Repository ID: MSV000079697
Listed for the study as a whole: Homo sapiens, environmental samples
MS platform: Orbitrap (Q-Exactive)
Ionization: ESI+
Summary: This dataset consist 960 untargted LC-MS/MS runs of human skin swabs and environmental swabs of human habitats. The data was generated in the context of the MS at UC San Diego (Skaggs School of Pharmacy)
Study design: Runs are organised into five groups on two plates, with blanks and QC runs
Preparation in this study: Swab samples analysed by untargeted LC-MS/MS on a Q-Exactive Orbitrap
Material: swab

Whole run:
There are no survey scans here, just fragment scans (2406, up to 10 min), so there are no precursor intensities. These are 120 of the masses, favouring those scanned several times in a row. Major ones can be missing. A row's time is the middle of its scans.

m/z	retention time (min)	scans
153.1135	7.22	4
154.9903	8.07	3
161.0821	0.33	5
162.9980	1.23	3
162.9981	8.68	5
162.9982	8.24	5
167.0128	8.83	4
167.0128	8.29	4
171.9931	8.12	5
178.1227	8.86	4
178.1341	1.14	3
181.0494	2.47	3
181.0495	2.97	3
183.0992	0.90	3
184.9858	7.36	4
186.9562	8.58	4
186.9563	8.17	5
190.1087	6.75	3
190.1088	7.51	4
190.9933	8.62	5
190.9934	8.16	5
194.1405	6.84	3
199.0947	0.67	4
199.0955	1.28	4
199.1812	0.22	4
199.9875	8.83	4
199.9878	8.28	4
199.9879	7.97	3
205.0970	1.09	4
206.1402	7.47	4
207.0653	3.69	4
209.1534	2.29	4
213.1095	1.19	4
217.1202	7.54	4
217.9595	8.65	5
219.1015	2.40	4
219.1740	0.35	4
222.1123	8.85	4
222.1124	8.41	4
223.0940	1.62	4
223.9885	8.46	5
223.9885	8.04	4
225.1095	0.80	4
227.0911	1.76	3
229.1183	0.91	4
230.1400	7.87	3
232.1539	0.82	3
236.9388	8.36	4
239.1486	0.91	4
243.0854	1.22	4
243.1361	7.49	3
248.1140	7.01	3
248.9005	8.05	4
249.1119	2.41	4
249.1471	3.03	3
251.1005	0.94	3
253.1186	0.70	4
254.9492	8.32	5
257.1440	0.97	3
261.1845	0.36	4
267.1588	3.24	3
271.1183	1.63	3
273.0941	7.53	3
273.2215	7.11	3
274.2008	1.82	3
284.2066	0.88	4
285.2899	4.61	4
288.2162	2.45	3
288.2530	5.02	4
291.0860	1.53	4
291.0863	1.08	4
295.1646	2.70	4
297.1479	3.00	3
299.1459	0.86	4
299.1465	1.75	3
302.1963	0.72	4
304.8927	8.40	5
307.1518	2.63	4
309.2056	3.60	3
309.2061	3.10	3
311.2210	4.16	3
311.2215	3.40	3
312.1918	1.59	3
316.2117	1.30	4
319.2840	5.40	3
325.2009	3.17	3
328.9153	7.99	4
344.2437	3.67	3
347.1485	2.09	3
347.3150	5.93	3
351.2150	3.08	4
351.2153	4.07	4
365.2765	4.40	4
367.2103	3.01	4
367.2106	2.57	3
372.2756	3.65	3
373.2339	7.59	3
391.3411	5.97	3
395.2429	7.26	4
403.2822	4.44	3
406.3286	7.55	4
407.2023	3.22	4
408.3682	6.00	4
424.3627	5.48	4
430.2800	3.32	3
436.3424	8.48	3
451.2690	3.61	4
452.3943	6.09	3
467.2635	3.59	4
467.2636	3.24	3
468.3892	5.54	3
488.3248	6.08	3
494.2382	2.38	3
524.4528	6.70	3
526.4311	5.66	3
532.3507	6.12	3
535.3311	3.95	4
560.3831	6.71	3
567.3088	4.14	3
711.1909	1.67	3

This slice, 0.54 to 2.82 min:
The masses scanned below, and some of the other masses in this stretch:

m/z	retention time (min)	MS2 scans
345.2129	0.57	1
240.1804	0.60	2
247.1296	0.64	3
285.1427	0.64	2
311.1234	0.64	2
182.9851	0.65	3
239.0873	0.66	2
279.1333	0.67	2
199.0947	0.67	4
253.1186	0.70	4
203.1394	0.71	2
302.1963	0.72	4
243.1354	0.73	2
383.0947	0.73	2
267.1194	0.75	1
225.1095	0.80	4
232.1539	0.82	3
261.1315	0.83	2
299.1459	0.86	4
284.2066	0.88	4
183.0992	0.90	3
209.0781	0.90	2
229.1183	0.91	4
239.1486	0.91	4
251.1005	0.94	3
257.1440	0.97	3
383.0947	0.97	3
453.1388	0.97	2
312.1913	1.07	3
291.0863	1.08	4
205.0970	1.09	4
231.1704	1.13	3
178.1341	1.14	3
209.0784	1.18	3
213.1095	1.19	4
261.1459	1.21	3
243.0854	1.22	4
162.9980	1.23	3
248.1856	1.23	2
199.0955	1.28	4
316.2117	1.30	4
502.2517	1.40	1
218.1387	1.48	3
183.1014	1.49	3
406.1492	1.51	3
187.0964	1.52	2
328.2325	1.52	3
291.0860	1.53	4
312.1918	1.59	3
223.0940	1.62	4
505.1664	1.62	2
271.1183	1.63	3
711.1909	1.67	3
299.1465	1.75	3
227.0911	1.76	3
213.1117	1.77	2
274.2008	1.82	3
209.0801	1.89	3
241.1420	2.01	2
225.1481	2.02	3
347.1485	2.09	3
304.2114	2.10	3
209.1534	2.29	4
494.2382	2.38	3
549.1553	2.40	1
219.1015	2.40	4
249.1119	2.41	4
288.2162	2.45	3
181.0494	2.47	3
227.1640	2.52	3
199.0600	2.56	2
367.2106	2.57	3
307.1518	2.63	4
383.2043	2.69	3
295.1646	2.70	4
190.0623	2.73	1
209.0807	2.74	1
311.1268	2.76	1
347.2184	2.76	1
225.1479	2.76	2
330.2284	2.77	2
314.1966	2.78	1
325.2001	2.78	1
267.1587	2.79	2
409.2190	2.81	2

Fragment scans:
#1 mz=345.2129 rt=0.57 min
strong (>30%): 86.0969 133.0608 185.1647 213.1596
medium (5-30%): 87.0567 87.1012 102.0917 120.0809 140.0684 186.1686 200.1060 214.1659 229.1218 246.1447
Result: C15H29N4O5+; most likely C15H28N4O5 as [M+H]+. No structure assigned. Class: Polypeptides.
Structure candidates for C15H28N4O5 [M+H]+, most likely first: Val-Leu-Asn, CC(C)CC(NC(=O)C(N)C(C)C)C(=O)NC(CC(N)=O)C(=O)O: 0.21; Val-Ile-Asn, CCC(C)C(NC(=O)C(N)C(C)C)C(=O)NC(CC(N)=O)C(=O)O: 0.08; something else: 0.71
Peaks: 86.0969 C5H12N+; 102.0917 C5H12NO+; 120.0809 C8H10N+; 133.0608 C4H9N2O3+; 185.1647 C10H21N2O+; 213.1596 C11H21N2O2+; 246.1447 C10H20N3O4+ loss of C5H9NO

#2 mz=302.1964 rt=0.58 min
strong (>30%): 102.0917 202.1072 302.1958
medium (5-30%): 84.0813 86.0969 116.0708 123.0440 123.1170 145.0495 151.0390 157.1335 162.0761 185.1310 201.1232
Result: Ion formula probably C15H28NO5+.
Structure candidates for C15H27NO5 [M+H]+, most likely first: CC1(C)CC(O)CC(C)(C)N1CCOC(=O)CCC(=O)O: 0.41; CC1(C)CC(OC(=O)CCC(=O)O)CC(C)(C)N1CCO: 0.08; something else: 0.51
Peaks: 84.0813 C5H10N+; 86.0969 C5H12N+; 102.0917 C5H12NO+; 116.0708 C5H10NO2+; 123.0440 C7H7O2+; 123.1170 C9H15+; 145.0495 C6H9O4+; 151.0390 C8H7O3+; 162.0761 C6H12NO4+; 202.1072 C9H16NO4+; 302.1958 precursor

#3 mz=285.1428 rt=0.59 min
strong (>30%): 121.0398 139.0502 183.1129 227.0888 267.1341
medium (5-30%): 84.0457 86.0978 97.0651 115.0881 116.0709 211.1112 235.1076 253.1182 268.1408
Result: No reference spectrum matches. No formula scored well. By mass alone: 139.0502 C6H7N2O2+, 116.0709 C5H10NO2+, 97.0651 C6H9O+.

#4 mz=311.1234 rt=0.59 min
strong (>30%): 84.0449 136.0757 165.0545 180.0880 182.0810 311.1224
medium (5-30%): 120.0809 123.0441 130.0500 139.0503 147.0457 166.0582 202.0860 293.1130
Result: [M+H]+ of C14H18N2O6, probably Glutamyltyrosine, NC(CCC(=O)NC(Cc1ccc(O)cc1)C(=O)O)C(=O)O. Class: Carboxylic acids and derivatives.
Structure candidates for C14H18N2O6 [M+H]+, most likely first: Glutamyltyrosine, NC(CCC(=O)NC(Cc1ccc(O)cc1)C(=O)O)C(=O)O: 0.90; something else: 0.10
Peaks: 84.0449 C4H6NO+; 120.0809 C8H10N+ phenylalanine immonium; 123.0441 C7H7O2+; 130.0500 C5H8NO3+ (piece *C(=O)CCC(N)C(=O)O); 136.0757 C8H10NO+ tyrosine immonium; 139.0503 C6H7N2O2+; 165.0545 C9H9O3+ (piece *C(Cc1ccc(O)cc1)C(=O)O); 182.0810 C9H12NO3+ (piece *NC(Cc1ccc(O)cc1)C(=O)O); 202.0860 C12H12NO2+; 293.1130 C14H17N2O5+ loss of H2O; 311.1224 precursor

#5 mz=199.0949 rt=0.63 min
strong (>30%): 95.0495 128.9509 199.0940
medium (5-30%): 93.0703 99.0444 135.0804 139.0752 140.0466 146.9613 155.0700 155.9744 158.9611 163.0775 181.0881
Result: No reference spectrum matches. No formula scored well. By mass alone: 135.0804 C9H11O+, 99.0444 C5H7O2+, 95.0495 C6H7O+.

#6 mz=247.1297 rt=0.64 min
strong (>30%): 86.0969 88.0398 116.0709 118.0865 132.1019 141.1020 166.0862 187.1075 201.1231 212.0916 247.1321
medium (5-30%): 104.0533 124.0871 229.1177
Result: C10H19N2O5+; most likely C10H18N2O5 as [M+H]+. No structure assigned. Class: Carboxylic acids and derivatives.
Peaks: 86.0969 C5H12N+; 88.0398 C3H6NO2+; 116.0709 C5H10NO2+; 118.0865 C5H12NO2+; 132.1019 C6H14NO2+; 141.1020 C7H13N2O+; 166.0862 C9H12NO2+; 187.1075 C8H15N2O3+ loss of C2H4O2; 201.1231 C9H17N2O3+ loss of CH2O2; 212.0916 C10H14NO4+ loss of H2O + NH3; 229.1177 C10H17N2O4+ loss of H2O

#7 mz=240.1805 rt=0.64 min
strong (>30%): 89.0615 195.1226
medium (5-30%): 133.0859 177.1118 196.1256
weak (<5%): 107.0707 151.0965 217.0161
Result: [M+NH4]+ of C10H22O5, probably 3,6,9,12-Tetraoxatetradecan-1-ol, CCOCCOCCOCCOCCO. Class: Organooxygen compounds. This scan alone may not settle the call.
Structure candidates for C10H22O5 [M+NH4]+, most likely first: 3,6,9,12-Tetraoxatetradecan-1-ol, CCOCCOCCOCCOCCO: 0.72; something else: 0.28
Peaks: 107.0707 C4H11O3+ (piece *OCCOCCO); 151.0965 C6H15O4+ (piece *OCCOCCOCCO); 177.1118 C8H17O4+; 195.1226 C8H19O5+ loss of C2H7N

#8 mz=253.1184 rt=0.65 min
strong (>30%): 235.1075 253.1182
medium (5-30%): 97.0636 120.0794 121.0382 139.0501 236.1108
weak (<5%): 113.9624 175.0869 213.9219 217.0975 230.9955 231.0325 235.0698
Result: Ion formula probably C12H17N2O4+.
Peaks: 139.0501 C6H7N2O2+; 235.1075 C12H15N2O3+ loss of H2O; 253.1182 precursor

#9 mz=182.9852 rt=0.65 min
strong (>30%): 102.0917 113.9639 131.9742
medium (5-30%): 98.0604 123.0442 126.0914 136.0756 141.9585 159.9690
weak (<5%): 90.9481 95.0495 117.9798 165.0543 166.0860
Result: Probably not a sample metabolite as such: iron adduct ion, FeC5H7N2O2+.

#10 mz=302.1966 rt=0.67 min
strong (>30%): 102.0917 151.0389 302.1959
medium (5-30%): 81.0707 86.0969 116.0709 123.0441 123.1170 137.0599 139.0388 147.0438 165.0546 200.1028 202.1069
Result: Tentatively CC1(C)CC(OC(=O)CCC(=O)O)CC(C)(C)N1CCO (C15H27NO5, [M+H]+).
Structure candidates for C15H27NO5 [M+H]+, most likely first: CC1(C)CC(OC(=O)CCC(=O)O)CC(C)(C)N1CCO: 0.69; something else: 0.31
Peaks: 81.0707 C6H9+; 86.0969 C5H12N+; 102.0917 C5H12NO+; 116.0709 C5H10NO2+; 123.0441 C7H7O2+; 123.1170 C9H15+; 137.0599 C8H9O2+; 139.0388 C7H7O3+; 147.0438 C9H7O2+; 151.0389 C8H7O3+; 165.0546 C9H9O3+; 202.1069 C9H16NO4+; 302.1959 precursor

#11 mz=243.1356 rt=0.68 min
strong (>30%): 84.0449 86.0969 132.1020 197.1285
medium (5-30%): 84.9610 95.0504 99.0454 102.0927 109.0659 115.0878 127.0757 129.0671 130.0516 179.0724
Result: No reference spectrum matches. No formula scored well. By mass alone: 132.1020 C6H14NO2+, 127.0757 C7H11O2+, 86.0969 C5H12N+, 84.0449 C4H6NO+.

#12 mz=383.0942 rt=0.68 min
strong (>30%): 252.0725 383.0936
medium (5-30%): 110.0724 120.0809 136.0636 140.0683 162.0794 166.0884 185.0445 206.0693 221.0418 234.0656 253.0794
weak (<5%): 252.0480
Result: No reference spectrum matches. No formula scored well. Neutral losses: C6H10O5 to 221.0418. By mass alone: 120.0809 C8H10N+.

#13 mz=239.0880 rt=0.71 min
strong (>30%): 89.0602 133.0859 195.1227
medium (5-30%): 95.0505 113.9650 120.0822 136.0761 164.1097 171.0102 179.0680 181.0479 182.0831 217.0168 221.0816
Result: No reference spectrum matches. No formula scored well. Neutral losses: C2H4O2 to 179.0680. By mass alone: 133.0859 C6H13O3+, 89.0602 C4H9O2+.

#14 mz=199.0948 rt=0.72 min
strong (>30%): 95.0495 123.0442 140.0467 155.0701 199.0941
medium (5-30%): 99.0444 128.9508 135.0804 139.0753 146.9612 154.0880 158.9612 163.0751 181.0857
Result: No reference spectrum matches. No formula scored well. Neutral losses: 2 H2O to 163.0751. By mass alone: 135.0804 C9H11O+, 123.0442 C7H7O2+.

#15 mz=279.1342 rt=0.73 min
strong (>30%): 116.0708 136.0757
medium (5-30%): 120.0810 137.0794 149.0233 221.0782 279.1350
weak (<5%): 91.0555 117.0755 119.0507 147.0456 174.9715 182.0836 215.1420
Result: C14H19N2O4+; most likely C14H18N2O4 as [M+H]+. No structure assigned. Class: Carboxylic acids and derivatives. This scan alone may not settle the call.
Peaks: 116.0708 C5H10NO2+; 120.0810 C8H10N+; 136.0757 C8H10NO+; 149.0233 C8H5O3+; 279.1350 precursor

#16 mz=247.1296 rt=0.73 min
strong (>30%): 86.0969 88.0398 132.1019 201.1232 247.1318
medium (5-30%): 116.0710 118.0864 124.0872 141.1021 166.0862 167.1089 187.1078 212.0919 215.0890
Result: C10H19N2O5+; most likely C10H18N2O5 as [M+H]+. No structure assigned. Class: Carboxylic acids and derivatives.
Peaks: 86.0969 C5H12N+; 88.0398 C3H6NO2+; 116.0710 C5H10NO2+; 118.0864 C5H12NO2+; 132.1019 C6H14NO2+; 141.1021 C7H13N2O+; 166.0862 C9H12NO2+; 187.1078 C8H15N2O3+ loss of C2H4O2; 201.1232 C9H17N2O3+ loss of CH2O2; 212.0919 C10H14NO4+ loss of H2O + NH3; 247.1318 precursor

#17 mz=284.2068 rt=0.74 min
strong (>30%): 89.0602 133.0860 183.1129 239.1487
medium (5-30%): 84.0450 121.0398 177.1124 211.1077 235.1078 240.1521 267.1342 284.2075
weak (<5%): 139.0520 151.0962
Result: C12H30NO6+; most likely C12H26O6 as [M+NH4]+. No structure assigned. Class: Organooxygen compounds. This scan alone may not settle the call.
Structure candidates for C12H26O6 [M+NH4]+, most likely first: 3,6,9,12,15-Pentaoxaheptadecan-1-ol, CCOCCOCCOCCOCCOCCO: 0.49; something else: 0.51
Peaks: 89.0602 C4H9O2+; 133.0860 C6H13O3+; 151.0962 C6H15O4+; 239.1487 C10H23O6+ loss of C2H7N; 284.2075 precursor

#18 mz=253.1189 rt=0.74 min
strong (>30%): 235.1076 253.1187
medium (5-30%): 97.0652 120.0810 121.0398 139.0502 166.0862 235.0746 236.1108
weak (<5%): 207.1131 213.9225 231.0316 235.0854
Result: C12H17N2O4+; most likely C12H16N2O4 as [M+H]+. No structure assigned.
Peaks: 97.0652 C6H9O+; 120.0810 C8H10N+; 121.0398 C6H5N2O+; 139.0502 C6H7N2O2+; 166.0862 C9H12NO2+ loss of C3H5NO2; 235.1076 C12H15N2O3+ loss of H2O; 253.1187 precursor

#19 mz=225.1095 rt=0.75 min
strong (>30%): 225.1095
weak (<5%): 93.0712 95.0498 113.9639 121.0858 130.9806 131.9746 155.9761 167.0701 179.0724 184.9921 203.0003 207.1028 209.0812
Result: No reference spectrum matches. No formula scored well. By mass alone: 121.0858 C5H13O3+.

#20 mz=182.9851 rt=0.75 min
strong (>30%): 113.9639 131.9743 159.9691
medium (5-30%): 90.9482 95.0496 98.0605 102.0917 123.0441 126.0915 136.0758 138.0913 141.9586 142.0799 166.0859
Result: Probably not a sample metabolite as such: iron adduct ion, FeC5H7N2O2+. This scan alone may not settle the call.

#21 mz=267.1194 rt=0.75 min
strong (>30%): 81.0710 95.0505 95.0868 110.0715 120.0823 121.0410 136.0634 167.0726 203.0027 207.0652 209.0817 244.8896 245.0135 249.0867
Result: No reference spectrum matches. No formula scored well. By mass alone: 110.0715 C5H8N3+.

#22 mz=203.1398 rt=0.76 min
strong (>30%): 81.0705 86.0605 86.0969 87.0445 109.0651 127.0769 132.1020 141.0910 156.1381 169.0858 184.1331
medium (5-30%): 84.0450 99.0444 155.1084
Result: Ion formula probably C9H19N2O3+. This scan alone may not settle the call.
Structure candidates for C9H18N2O3 [M+H]+, most likely first: Ala-Leu, CC(C)CC(NC(=O)C(C)N)C(=O)O: 0.25; Ala-Ile, CCC(C)C(NC(=O)C(C)N)C(=O)O: 0.14; something else: 0.61
Peaks: 81.0705 C6H9+; 84.0450 C4H6NO+; 86.0605 C4H8NO+; 86.0969 C5H12N+; 87.0445 C4H7O2+; 99.0444 C5H7O2+; 109.0651 C7H9O+; 132.1020 C6H14NO2+ loss of C3H5NO; 141.0910 C8H13O2+ loss of CH6N2O

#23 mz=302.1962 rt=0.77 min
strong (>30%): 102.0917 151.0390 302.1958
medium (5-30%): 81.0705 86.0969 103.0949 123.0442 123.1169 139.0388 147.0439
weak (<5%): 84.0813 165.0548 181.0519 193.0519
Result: [M+H]+ of C15H27NO5, probably CC1(C)CC(OC(=O)CCC(=O)O)CC(C)(C)N1CCO.
Structure candidates for C15H27NO5 [M+H]+, most likely first: CC1(C)CC(OC(=O)CCC(=O)O)CC(C)(C)N1CCO: 0.71; something else: 0.29
Peaks: 81.0705 C6H9+; 84.0813 C5H10N+ tetrahydropyridinium (piperidine type); 86.0969 C5H12N+; 102.0917 C5H12NO+; 123.0442 C7H7O2+; 123.1169 C9H15+; 139.0388 C7H7O3+; 147.0439 C9H7O2+; 151.0390 C8H7O3+; 165.0548 C9H9O3+; 302.1958 precursor

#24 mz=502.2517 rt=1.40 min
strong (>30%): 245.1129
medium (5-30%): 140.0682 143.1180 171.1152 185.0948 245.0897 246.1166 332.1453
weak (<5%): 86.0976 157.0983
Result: C21H36N5O9+; most likely C21H35N5O9 as [M+H]+. No structure assigned. Class: Polypeptides.
Peaks: 143.1180 C7H15N2O+; 245.1129 C10H17N2O5+; 332.1453 C13H22N3O7+

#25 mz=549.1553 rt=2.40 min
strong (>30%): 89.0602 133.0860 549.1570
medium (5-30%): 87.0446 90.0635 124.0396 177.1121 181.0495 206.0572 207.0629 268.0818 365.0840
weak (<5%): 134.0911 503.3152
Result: C24H30NaO13+; most likely C24H30O13 as [M+Na]+. No structure assigned. Class: Tannins.
Structure candidates for C24H30O13 [M+Na]+, most likely first: COc1cc(C(=O)OCC2OC(Oc3c(OC)cc(CO)cc3OC)C(O)C(O)C2O)cc(OC)c1O (in silico): 0.17; COc1cc(C(=O)OCC2OC(Oc3cc(OC)c(OC)c(OC)c3)C(O)C(O)C2O)cc(OC)c1O: 0.05; something else: 0.78
Peaks: 87.0446 C4H7O2+; 89.0602 C4H9O2+; 133.0860 C6H13O3+; 177.1121 C8H17O4+; 181.0495 C9H9O4+; 206.0572 C11H10O4+•; 207.0629 C9H12NaO4+; 365.0840 C15H18NaO9+; 549.1570 precursor

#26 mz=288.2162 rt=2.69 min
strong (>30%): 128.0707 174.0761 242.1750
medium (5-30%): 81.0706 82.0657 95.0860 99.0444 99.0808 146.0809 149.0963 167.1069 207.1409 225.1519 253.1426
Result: Composition C15H30NO4+; not identified further.
Peaks: 81.0706 C6H9+; 95.0860 C7H11+; 99.0444 C5H7O2+; 99.0808 C6H11O+; 149.0963 C10H13O+; 174.0761 C7H12NO4+; 242.1750 C13H24NO3+ loss of C2H6O

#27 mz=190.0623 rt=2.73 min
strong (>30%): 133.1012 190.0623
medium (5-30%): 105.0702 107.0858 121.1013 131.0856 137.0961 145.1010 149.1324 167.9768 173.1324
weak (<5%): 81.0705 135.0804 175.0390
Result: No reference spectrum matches. No formula scored well. By mass alone: 107.0858 C8H11+.

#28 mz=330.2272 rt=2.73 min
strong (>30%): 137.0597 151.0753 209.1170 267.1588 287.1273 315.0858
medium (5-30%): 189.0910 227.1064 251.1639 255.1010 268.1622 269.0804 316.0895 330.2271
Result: C17H32NO5+; most likely C17H28O5 as [M+NH4]+. No structure assigned.

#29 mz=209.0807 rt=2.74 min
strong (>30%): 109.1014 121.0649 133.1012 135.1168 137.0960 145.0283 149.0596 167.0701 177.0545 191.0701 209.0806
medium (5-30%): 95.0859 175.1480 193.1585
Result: Tentatively Sinapaldehyde, COc1cc(C=CC=O)cc(OC)c1O (C11H12O4, [M+H]+).
Structure candidates for C11H12O4 [M+H]+, most likely first: Sinapaldehyde, COc1cc(C=CC=O)cc(OC)c1O: 0.53; something else: 0.47
Peaks: 95.0859 C7H11+; 109.1014 C8H13+ loss of C3O4; 121.0649 C8H9O+ loss of C3H4O3; 137.0960 C9H13O+ loss of C2O3; 145.0283 C9H5O2+; 149.0596 C9H9O2+ loss of C2H4O2; 167.0701 C9H11O3+ loss of C2H2O; 177.0545 C10H9O3+ loss of CH4O; 191.0701 C11H11O3+ loss of H2O; 209.0806 precursor

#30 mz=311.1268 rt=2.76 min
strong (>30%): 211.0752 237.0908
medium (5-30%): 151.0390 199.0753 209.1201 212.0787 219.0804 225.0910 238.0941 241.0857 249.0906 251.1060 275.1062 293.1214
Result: Ion formula probably C19H19O4+. This scan alone may not settle the call.
Structure candidates for C19H18O4 [M+H]+, most likely first: O=C1CCc2ccc(O)c(c2)-c2cc(ccc2O)CCC2OC12: 0.13; O=C1C=CCCc2ccc(O)c(c2)-c2cc(ccc2O)CC1O: 0.05; O=C1Cc2ccc(O)c(c2)-c2cc(ccc2O)CCCC2OC12: 0.03; something else: 0.79
Peaks: 151.0390 C8H7O3+; 199.0753 C13H11O2+; 211.0752 C14H11O2+; 219.0804 C16H11O+ loss of C3H8O3; 225.0910 C15H13O2+ loss of C4H6O2; 237.0908 C16H13O2+ loss of C3H6O2; 241.0857 C15H13O3+ loss of C4H6O; 249.0906 C17H13O2+ loss of C2H6O2; 251.1060 C17H15O2+ loss of C2H4O2; 275.1062 C19H15O2+ loss of 2 H2O

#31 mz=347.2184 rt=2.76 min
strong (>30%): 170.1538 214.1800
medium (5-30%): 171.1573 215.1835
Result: C16H31N2O6+; most likely C16H30N2O6 as [M+H]+. No structure assigned. This scan alone may not settle the call.
Structure candidates for C16H30N2O6 [M+H]+, most likely first: CCCCCCCC(=O)N(CCO)CCN(CC(=O)O)CC(=O)O (in silico): 0.12; something else: 0.88
Peaks: 170.1538 C10H20NO+; 214.1800 C12H24NO2+

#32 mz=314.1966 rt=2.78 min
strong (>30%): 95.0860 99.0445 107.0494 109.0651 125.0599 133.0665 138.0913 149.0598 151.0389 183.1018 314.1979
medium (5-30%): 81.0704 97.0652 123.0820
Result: Ion formula probably C16H28NO5+.
Peaks: 81.0704 C6H9+; 95.0860 C7H11+; 97.0652 C6H9O+; 99.0445 C5H7O2+; 107.0494 C7H7O+; 109.0651 C7H9O+; 125.0599 C7H9O2+; 138.0913 C8H12NO+; 149.0598 C9H9O2+; 151.0389 C8H7O3+; 183.1018 C10H15O3+; 314.1979 precursor

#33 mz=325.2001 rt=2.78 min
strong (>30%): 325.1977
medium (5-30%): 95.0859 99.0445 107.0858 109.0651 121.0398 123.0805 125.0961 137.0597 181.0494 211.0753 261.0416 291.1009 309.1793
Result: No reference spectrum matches. No formula scored well. By mass alone: 125.0961 C8H13O+, 123.0805 C8H11O+, 109.0651 C7H9O+, 107.0858 C8H11+, 99.0445 C5H7O2+, 95.0859 C7H11+.

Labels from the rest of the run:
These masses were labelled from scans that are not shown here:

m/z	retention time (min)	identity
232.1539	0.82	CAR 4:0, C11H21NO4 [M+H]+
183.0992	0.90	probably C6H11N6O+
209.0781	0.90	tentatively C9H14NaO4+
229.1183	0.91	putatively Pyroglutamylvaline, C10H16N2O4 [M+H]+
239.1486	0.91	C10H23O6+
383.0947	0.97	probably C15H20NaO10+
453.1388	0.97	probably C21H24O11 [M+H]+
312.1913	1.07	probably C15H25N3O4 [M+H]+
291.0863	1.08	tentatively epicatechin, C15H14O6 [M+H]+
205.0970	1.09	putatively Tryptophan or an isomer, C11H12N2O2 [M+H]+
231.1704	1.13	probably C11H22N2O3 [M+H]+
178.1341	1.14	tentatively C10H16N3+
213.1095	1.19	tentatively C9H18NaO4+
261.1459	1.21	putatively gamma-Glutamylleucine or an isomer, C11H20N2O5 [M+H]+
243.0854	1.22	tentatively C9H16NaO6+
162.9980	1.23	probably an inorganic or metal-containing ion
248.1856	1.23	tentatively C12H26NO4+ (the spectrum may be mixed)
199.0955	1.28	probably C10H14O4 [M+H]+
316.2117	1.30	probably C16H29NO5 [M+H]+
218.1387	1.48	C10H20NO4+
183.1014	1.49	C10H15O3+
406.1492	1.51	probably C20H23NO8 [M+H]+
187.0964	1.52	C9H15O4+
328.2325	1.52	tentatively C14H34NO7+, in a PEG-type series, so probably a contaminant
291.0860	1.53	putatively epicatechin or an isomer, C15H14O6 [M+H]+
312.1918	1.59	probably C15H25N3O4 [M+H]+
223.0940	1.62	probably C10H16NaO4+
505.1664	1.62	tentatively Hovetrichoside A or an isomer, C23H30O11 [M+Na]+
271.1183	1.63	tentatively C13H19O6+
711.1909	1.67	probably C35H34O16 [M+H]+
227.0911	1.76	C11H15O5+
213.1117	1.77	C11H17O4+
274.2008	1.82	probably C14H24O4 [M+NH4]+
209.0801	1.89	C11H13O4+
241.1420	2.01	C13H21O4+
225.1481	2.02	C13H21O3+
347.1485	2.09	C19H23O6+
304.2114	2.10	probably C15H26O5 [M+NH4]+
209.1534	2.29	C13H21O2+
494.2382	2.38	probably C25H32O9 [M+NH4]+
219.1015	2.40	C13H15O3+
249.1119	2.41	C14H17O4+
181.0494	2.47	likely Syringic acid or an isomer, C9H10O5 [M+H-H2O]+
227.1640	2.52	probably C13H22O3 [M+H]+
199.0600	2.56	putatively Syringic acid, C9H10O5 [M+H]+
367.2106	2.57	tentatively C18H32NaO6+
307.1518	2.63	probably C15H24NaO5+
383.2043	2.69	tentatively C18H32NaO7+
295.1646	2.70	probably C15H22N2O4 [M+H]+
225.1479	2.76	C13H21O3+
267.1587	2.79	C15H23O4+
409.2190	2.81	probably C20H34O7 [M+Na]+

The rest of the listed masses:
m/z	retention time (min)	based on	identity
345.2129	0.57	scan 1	probably C15H28N4O5 [M+H]+
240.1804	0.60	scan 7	likely 3,6,9,12-Tetraoxatetradecan-1-ol, C10H22O5 [M+NH4]+, usually a lab contaminant
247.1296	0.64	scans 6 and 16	probably C10H18N2O5 [M+H]+
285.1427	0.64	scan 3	unassigned
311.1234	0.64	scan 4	likely Glutamyltyrosine, C14H18N2O6 [M+H]+
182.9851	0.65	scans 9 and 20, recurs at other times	probably an iron adduct ion (perhaps background, or a peak's tail)
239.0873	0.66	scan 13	unassigned
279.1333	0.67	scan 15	probably C14H18N2O4 [M+H]+
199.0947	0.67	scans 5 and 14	unassigned
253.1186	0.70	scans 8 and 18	probably C12H16N2O4 [M+H]+
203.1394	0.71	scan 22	tentatively C9H19N2O3+
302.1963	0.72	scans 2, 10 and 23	likely CC1(C)CC(OC(=O)CCC(=O)O)CC(C)(C)N1CCO, C15H27NO5 [M+H]+, usually a lab contaminant
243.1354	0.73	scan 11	unassigned
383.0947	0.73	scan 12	unassigned
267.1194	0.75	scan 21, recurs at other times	unassigned (perhaps background, or a peak's tail)
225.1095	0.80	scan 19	unassigned
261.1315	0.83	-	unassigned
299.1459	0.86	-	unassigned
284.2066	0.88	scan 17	probably C12H26O6 [M+NH4]+
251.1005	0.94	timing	probably [M+Na]+ of the molecule that gives 229.1183 (putatively Pyroglutamylvaline)
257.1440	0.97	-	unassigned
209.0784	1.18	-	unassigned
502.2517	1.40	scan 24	probably C21H35N5O9 [M+H]+
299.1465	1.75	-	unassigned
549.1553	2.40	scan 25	probably C24H30O13 [M+Na]+
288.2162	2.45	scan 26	C15H30NO4+
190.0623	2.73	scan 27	unassigned
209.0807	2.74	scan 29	tentatively Sinapaldehyde, C11H12O4 [M+H]+
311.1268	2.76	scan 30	tentatively C19H19O4+
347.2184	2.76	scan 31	probably C16H30N2O6 [M+H]+
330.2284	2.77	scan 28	probably C17H28O5 [M+NH4]+
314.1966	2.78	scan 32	tentatively C16H28NO5+
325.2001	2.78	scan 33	unassigned

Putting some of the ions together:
- At 0.91 min, 2 masses probably come from one molecule, putatively Pyroglutamylvaline (C10H16N2O4): 229.1183 [M+H]+ and 251.1005 [M+Na]+.